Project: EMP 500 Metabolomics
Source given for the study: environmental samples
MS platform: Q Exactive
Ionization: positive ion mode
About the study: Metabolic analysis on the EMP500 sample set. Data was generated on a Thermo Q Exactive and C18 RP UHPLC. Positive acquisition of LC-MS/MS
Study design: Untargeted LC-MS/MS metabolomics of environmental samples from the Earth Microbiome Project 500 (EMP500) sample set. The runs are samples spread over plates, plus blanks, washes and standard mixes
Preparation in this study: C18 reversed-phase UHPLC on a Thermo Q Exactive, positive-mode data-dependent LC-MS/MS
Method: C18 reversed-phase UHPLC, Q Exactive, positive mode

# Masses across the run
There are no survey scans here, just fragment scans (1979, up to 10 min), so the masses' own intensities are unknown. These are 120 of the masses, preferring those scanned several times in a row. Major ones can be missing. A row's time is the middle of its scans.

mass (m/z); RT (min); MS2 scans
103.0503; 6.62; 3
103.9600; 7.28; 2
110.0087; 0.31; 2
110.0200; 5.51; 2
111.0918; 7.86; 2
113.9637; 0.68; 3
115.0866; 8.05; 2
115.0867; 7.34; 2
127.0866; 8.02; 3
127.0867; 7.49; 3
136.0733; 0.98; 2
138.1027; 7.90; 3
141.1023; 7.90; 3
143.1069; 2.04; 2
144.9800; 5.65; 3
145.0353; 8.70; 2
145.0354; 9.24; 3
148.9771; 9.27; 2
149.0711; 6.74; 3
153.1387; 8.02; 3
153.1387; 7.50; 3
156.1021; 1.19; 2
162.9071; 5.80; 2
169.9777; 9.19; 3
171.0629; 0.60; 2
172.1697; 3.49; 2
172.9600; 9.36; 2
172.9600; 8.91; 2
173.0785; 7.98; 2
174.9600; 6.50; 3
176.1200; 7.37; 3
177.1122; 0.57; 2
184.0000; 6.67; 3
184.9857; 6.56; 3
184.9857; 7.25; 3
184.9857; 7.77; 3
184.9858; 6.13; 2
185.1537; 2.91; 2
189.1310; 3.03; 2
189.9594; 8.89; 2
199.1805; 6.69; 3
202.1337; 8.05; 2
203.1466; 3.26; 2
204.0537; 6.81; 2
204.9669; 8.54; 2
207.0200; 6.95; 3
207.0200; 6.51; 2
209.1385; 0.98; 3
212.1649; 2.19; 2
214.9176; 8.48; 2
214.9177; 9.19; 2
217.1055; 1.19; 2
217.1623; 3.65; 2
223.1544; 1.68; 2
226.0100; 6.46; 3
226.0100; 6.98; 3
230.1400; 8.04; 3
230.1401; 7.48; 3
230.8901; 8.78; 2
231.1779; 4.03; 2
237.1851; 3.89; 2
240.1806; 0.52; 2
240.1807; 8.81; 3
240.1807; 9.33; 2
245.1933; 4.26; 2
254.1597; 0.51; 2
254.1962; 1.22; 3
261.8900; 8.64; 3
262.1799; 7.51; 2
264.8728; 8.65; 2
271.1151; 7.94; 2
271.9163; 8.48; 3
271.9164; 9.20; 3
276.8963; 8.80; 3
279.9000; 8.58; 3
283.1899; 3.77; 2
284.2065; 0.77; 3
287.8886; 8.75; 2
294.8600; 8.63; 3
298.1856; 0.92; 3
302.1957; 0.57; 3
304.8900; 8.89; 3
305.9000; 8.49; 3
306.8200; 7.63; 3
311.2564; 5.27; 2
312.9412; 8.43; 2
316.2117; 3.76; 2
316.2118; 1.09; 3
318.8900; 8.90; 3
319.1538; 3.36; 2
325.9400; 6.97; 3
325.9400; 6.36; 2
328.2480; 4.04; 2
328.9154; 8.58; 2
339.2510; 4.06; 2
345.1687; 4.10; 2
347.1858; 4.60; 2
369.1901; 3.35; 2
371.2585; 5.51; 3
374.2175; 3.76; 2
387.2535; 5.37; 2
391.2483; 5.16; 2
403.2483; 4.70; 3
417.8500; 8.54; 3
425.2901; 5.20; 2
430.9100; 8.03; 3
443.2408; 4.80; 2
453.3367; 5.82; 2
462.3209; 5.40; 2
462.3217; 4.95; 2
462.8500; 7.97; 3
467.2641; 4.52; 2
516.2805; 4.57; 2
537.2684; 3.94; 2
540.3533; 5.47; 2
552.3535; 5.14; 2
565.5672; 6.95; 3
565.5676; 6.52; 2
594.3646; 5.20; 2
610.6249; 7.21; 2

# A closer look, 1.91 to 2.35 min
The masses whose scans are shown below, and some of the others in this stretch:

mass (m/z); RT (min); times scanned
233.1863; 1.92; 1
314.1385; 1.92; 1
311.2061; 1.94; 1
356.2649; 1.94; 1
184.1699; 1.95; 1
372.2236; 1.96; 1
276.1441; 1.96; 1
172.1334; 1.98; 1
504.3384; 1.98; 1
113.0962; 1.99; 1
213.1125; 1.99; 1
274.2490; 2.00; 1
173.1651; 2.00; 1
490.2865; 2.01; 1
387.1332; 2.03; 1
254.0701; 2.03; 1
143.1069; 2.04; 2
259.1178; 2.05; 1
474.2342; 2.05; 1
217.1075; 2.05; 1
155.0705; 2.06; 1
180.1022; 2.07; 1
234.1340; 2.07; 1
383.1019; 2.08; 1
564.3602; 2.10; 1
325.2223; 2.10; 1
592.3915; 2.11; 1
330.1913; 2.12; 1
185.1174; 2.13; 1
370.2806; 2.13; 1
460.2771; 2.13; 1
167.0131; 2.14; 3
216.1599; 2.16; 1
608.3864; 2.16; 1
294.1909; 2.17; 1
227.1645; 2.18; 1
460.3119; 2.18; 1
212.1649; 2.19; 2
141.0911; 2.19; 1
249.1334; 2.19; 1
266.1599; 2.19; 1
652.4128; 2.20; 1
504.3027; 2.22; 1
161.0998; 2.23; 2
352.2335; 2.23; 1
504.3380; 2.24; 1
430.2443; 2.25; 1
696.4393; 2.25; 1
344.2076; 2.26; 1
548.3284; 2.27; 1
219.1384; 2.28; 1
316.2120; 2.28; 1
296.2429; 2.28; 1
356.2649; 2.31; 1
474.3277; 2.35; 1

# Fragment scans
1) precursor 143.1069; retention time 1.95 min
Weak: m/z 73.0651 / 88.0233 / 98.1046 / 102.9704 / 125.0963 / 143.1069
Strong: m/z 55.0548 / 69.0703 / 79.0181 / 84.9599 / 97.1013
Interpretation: Assigned ions: 97.1013 C7H13+, 69.0703 C5H9+, 55.0548 C4H7+. The ion is C8H15O2+. Possibly formed in the source.

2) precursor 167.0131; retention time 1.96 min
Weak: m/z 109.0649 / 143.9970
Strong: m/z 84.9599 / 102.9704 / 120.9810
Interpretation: Likely inorganic or metal-containing ion.

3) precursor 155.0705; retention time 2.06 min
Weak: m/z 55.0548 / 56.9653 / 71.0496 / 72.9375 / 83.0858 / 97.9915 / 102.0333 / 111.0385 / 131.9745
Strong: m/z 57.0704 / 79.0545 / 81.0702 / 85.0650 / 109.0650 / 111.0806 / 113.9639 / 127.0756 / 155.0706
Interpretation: Fragment formulas: 127.0756 C7H11O2+, 109.0650 C7H9O+, 85.0650 C5H9O+, 81.0702 C6H9+, 79.0545 C6H7+, 57.0704 C4H9+. The ion is C8H11O3+. Possibly formed in the source.

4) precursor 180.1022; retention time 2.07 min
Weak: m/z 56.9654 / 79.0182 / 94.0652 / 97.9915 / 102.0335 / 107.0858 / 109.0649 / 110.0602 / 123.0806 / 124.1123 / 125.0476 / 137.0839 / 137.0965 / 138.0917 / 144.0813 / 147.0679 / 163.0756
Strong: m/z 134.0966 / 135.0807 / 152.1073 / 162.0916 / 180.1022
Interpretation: Assigned ions: 162.0916 C10H12NO+, 152.1073 C9H14NO+, 135.0807 C9H11O+. Likely formula C10H13NO2 ([M+H]+, ion C10H14NO2+).

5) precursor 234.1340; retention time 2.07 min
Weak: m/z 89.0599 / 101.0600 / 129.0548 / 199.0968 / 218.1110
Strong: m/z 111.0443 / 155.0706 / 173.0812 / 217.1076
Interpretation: Assigned product ions: 217.1076 C10H17O5+, 173.0812 C8H13O4+, 155.0706 C8H11O3+, 111.0443 C6H7O2+. The ion is C10H20NO5+.

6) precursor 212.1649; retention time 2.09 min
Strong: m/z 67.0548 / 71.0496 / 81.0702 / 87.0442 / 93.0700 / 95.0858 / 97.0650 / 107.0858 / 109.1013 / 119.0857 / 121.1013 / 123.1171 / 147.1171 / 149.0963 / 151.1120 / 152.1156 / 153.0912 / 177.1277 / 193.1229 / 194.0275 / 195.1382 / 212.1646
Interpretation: Assigned product ions: 195.1382 C12H19O2+, 151.1120 C10H15O+, 97.0650 C6H9O+. The ion is C12H22NO2+.

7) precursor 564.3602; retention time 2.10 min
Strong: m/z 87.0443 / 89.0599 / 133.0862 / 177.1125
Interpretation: Assigned product ions: 177.1125 C8H17O4+, 133.0862 C6H13O3+, 89.0599 C4H9O2+, 87.0443 C4H7O2+. C24H50O13, seen as [M+NH4]+. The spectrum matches dodecaethylene glycol, C(COCCOCCOCCOCCOCCOCCO)OCCOCCOCCOCCOCCO (MSI level 2). Class: Organic oxygen compounds / Organooxygen compounds.

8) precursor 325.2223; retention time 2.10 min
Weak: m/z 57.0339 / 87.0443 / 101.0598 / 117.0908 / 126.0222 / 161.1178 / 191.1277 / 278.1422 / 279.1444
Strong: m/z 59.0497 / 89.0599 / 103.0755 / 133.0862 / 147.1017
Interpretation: Peaks explained: 147.1017 C7H15O3+, 103.0755 C5H11O2+, 89.0599 C4H9O2+, 59.0497 C3H7O+. Likely formula C15H32O7 ([M+H]+, ion C15H33O7+). Class: Organooxygen compounds.
Ranked candidates for C15H32O7 [M+H]+:
  OCCCOCCCOCCCOCCOCCOCCO (in silico) (6%)
  CCOCCOCCOCCOCCOCCOCCOC (5%)
  COCCOCCCOCCOCCOCCOCCOC (in silico) (3%)
  not listed (86%)

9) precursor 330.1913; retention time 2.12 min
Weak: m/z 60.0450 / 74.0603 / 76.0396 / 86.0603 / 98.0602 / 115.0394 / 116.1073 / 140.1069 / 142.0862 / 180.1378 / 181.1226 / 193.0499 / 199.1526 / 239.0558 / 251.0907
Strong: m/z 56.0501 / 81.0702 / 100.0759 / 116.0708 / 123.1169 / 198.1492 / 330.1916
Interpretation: Fragment formulas: 198.1492 C11H20NO2+, 100.0759 C5H10NO+. The ion is C16H28NO6+.

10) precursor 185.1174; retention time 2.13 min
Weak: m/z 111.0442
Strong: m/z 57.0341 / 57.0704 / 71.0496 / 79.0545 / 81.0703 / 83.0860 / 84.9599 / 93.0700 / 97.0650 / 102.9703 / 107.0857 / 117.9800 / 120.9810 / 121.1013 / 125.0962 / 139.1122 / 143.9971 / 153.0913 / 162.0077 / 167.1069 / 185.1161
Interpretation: Assigned ions: 107.0857 C8H11+, 97.0650 C6H9O+, 57.0341 C3H5O+. Likely formula C10H16O3 ([M+H]+, ion C10H17O3+).
Ranked candidates for C10H16O3 [M+H]+:
  CC(=O)CCCCC1CCC(=O)O1 (in silico) (8%)
  3-isopropenyl-6-oxoheptanoic acid, C=C(C)C(CCC(C)=O)CC(=O)O (8%)
  not listed (84%)

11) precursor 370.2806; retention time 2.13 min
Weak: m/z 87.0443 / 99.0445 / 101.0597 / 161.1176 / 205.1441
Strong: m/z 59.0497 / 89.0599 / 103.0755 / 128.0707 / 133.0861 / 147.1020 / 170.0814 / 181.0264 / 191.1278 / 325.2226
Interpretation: Peaks explained: 325.2226 C15H33O7+, 147.1020 C7H15O3+, 133.0861 C6H13O3+, 103.0755 C5H11O2+, 89.0599 C4H9O2+, 59.0497 C3H7O+. Best ion formula, uncertain: C17H40NO7+.

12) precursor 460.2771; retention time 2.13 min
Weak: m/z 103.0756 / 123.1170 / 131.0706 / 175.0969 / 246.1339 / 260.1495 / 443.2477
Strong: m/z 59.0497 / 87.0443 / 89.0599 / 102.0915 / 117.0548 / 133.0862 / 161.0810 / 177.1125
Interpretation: Assigned product ions: 117.0548 C5H9O3+, 89.0599 C4H9O2+. Likely COC(=O)COCCOCCOCCOCCOCCOCCOCCOCCO (C19H38O11, [M+NH4]+). Class: Carboxylic acids and derivatives.
Ranked candidates for C19H38O11 [M+NH4]+:
  COC(=O)COCCOCCOCCOCCOCCOCCOCCOCCO (72%)
  O=C(O)CCOCCOCCOCCOCCOCCOCCOCCOCCO (5%)
  not listed (23%)

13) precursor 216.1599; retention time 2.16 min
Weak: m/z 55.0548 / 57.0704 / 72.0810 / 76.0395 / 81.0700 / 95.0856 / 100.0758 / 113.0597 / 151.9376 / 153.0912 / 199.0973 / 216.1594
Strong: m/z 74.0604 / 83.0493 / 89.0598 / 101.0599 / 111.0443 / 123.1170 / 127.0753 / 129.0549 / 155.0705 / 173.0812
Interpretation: Fragment formulas: 129.0549 C6H9O3+, 111.0443 C6H7O2+, 74.0604 C3H8NO+. Likely formula C11H21NO3 ([M+H]+, ion C11H22NO3+). Much of the strong signal is not assigned to this ion.

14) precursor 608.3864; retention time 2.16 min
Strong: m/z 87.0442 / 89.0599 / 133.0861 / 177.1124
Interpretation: Tentative: HO-PEG13-OH (C26H54O14, [M+NH4]+), OCCOCCOCCOCCOCCOCCOCCOCCOCCOCCOCCOCCOCCO, or a close isomer.

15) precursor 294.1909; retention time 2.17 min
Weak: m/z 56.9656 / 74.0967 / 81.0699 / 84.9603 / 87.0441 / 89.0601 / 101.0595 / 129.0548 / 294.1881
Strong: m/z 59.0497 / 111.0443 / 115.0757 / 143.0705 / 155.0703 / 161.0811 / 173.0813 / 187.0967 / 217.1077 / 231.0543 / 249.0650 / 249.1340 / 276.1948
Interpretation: Likely formula C13H24O6 ([M+NH4]+, ion C13H28NO6+). This scan alone may not settle the call.

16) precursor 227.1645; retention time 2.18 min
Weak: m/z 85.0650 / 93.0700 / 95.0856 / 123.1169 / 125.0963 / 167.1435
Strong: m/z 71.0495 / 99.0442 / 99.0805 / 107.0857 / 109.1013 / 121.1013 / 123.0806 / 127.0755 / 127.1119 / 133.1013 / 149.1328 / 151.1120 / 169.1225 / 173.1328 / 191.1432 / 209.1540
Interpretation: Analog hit: 7-methylidene-10-oxo-4-propan-2-ylundec-5-enoic acid | C=C(C=CC(CCC(=O)O)C(C)C)CCC(C)=O | [M+H]+ | delta -26.0157 | -C2H2. (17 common, 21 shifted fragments) That gives C13H22O3 ([M+H]+). The formula is firmer than the structure.

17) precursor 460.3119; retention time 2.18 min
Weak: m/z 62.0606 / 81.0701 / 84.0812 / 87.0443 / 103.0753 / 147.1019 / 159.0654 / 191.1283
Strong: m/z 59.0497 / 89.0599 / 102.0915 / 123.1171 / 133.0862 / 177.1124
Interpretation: Fragment formulas: 133.0862 C6H13O3+, 123.1171 C9H15+, 89.0599 C4H9O2+. Best ion formula, uncertain: C20H46NO10+. Class: Organooxygen compounds.

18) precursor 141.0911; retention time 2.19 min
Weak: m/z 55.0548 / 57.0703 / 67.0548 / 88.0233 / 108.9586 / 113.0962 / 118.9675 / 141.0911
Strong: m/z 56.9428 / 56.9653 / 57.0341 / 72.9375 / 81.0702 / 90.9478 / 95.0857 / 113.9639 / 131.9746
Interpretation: Assigned product ions: 95.0857 C7H11+, 57.0341 C3H5O+. The ion is C8H13O2+. Much of the strong signal is not assigned to this ion.

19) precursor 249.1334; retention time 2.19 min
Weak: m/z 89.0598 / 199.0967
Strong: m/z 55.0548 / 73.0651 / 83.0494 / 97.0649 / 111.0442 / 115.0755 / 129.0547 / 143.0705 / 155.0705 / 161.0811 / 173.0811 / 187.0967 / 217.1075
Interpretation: Fragment formulas: 187.0967 C9H15O4+, 161.0811 C7H13O4+, 143.0705 C7H11O3+, 129.0547 C6H9O3+, 115.0755 C6H11O2+, 111.0442 C6H7O2+. Likely formula C11H20O6 ([M+H]+, ion C11H21O6+).
Ranked candidates for C11H20O6 [M+H]+:
  6-O-[2-(2-hydroxyethoxy)ethyl] 1-O-methyl hexanedioate, COC(=O)CCCCC(=O)OCCOCCO (in silico) (13%)
  O=C(O)CCCCCC(=O)OCCOCCO (in silico) (4%)
  not listed (83%)

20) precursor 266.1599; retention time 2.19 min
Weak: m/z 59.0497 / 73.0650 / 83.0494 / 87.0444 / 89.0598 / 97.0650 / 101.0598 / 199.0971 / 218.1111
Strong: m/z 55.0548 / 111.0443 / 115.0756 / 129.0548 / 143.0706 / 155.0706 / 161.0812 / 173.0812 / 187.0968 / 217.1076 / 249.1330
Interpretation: Elutes with scan 19, and the two masses fit one molecule, C11H20O6, as [M+H]+ there and [M+NH4]+ here. So this ion is probably C11H24NO6+.
Ranked candidates for C11H20O6 [M+NH4]+:
  6-O-[2-(2-hydroxyethoxy)ethyl] 1-O-methyl hexanedioate, COC(=O)CCCCC(=O)OCCOCCO (in silico) (15%)
  O=C(O)CCCCCC(=O)OCCOCCO (in silico) (3%)
  not listed (82%)

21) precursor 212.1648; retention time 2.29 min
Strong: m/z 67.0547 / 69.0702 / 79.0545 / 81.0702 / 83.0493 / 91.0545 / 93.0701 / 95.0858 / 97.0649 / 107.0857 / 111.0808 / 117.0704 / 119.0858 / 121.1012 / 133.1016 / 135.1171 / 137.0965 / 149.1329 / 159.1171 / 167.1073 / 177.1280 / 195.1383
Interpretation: Peaks explained: 177.1280 C12H17O+, 159.1171 C12H15+, 149.1329 C11H17+, 93.0701 C7H9+, 81.0702 C6H9+, 67.0547 C5H7+. The ion is C12H22NO2+.

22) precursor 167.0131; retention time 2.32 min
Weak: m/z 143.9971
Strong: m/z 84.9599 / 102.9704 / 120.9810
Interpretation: Likely inorganic or metal-containing ion.

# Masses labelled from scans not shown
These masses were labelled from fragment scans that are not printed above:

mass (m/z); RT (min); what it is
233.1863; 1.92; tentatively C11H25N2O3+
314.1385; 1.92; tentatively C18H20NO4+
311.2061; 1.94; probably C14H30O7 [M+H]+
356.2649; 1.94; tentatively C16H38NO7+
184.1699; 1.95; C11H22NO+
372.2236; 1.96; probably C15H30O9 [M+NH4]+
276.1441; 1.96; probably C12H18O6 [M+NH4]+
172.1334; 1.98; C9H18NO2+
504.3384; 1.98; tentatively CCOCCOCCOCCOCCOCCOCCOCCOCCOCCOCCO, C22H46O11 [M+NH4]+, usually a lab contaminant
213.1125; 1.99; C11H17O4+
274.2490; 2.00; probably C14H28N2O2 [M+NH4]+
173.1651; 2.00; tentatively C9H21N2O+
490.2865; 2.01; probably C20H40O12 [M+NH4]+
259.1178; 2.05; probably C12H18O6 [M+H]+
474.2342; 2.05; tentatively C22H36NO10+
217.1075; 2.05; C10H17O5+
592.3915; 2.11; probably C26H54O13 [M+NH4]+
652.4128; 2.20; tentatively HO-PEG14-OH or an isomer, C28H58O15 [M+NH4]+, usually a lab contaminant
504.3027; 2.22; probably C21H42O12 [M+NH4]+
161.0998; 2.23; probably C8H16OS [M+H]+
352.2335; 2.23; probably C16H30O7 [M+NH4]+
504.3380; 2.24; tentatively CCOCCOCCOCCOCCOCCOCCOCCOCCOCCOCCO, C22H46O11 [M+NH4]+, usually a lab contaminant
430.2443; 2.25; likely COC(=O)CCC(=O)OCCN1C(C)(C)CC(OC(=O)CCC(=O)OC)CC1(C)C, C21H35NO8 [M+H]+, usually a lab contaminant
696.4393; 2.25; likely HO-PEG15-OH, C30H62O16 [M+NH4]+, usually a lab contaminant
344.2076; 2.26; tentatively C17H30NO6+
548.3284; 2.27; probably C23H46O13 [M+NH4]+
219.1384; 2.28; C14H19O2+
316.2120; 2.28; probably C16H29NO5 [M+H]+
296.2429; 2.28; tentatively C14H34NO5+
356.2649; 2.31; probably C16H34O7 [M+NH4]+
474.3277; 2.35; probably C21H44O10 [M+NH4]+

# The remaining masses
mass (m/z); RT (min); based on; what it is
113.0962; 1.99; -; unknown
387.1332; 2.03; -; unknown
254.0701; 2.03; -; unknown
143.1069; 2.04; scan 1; C8H15O2+
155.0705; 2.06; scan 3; C8H11O3+
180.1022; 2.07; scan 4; probably C10H13NO2 [M+H]+
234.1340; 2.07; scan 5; C10H20NO5+
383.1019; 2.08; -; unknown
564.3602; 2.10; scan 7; putatively dodecaethylene glycol, C24H50O13 [M+NH4]+, usually a lab contaminant
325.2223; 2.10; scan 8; probably C15H32O7 [M+H]+
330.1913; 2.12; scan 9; C16H28NO6+
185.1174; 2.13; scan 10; probably C10H16O3 [M+H]+
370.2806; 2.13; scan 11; tentatively C17H40NO7+, in a PEG-type series, so probably a contaminant
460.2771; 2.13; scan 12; likely COC(=O)COCCOCCOCCOCCOCCOCCOCCOCCO, C19H38O11 [M+NH4]+, usually a lab contaminant
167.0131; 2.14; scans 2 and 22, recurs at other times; probably an inorganic or metal-containing ion (perhaps background, or a peak's tail)
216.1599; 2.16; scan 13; probably C11H21NO3 [M+H]+ (the spectrum may be mixed)
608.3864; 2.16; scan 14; tentatively HO-PEG13-OH or an isomer, C26H54O14 [M+NH4]+, usually a lab contaminant
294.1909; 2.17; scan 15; probably C13H24O6 [M+NH4]+
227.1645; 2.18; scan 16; probably C13H22O3 [M+H]+
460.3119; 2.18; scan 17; tentatively C20H46NO10+, in a PEG-type series, so probably a contaminant
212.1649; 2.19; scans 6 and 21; C12H22NO2+
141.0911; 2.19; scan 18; probably C8H13O2+ (the spectrum may be mixed)
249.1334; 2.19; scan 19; probably C11H20O6 [M+H]+
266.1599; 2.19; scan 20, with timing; probably [M+NH4]+ of the molecule that gives 249.1334 (C11H20O6)

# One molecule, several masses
- At 2.19 min, 2 masses probably come from one molecule, C11H20O6: 249.1334 [M+H]+ and 266.1599 [M+NH4]+.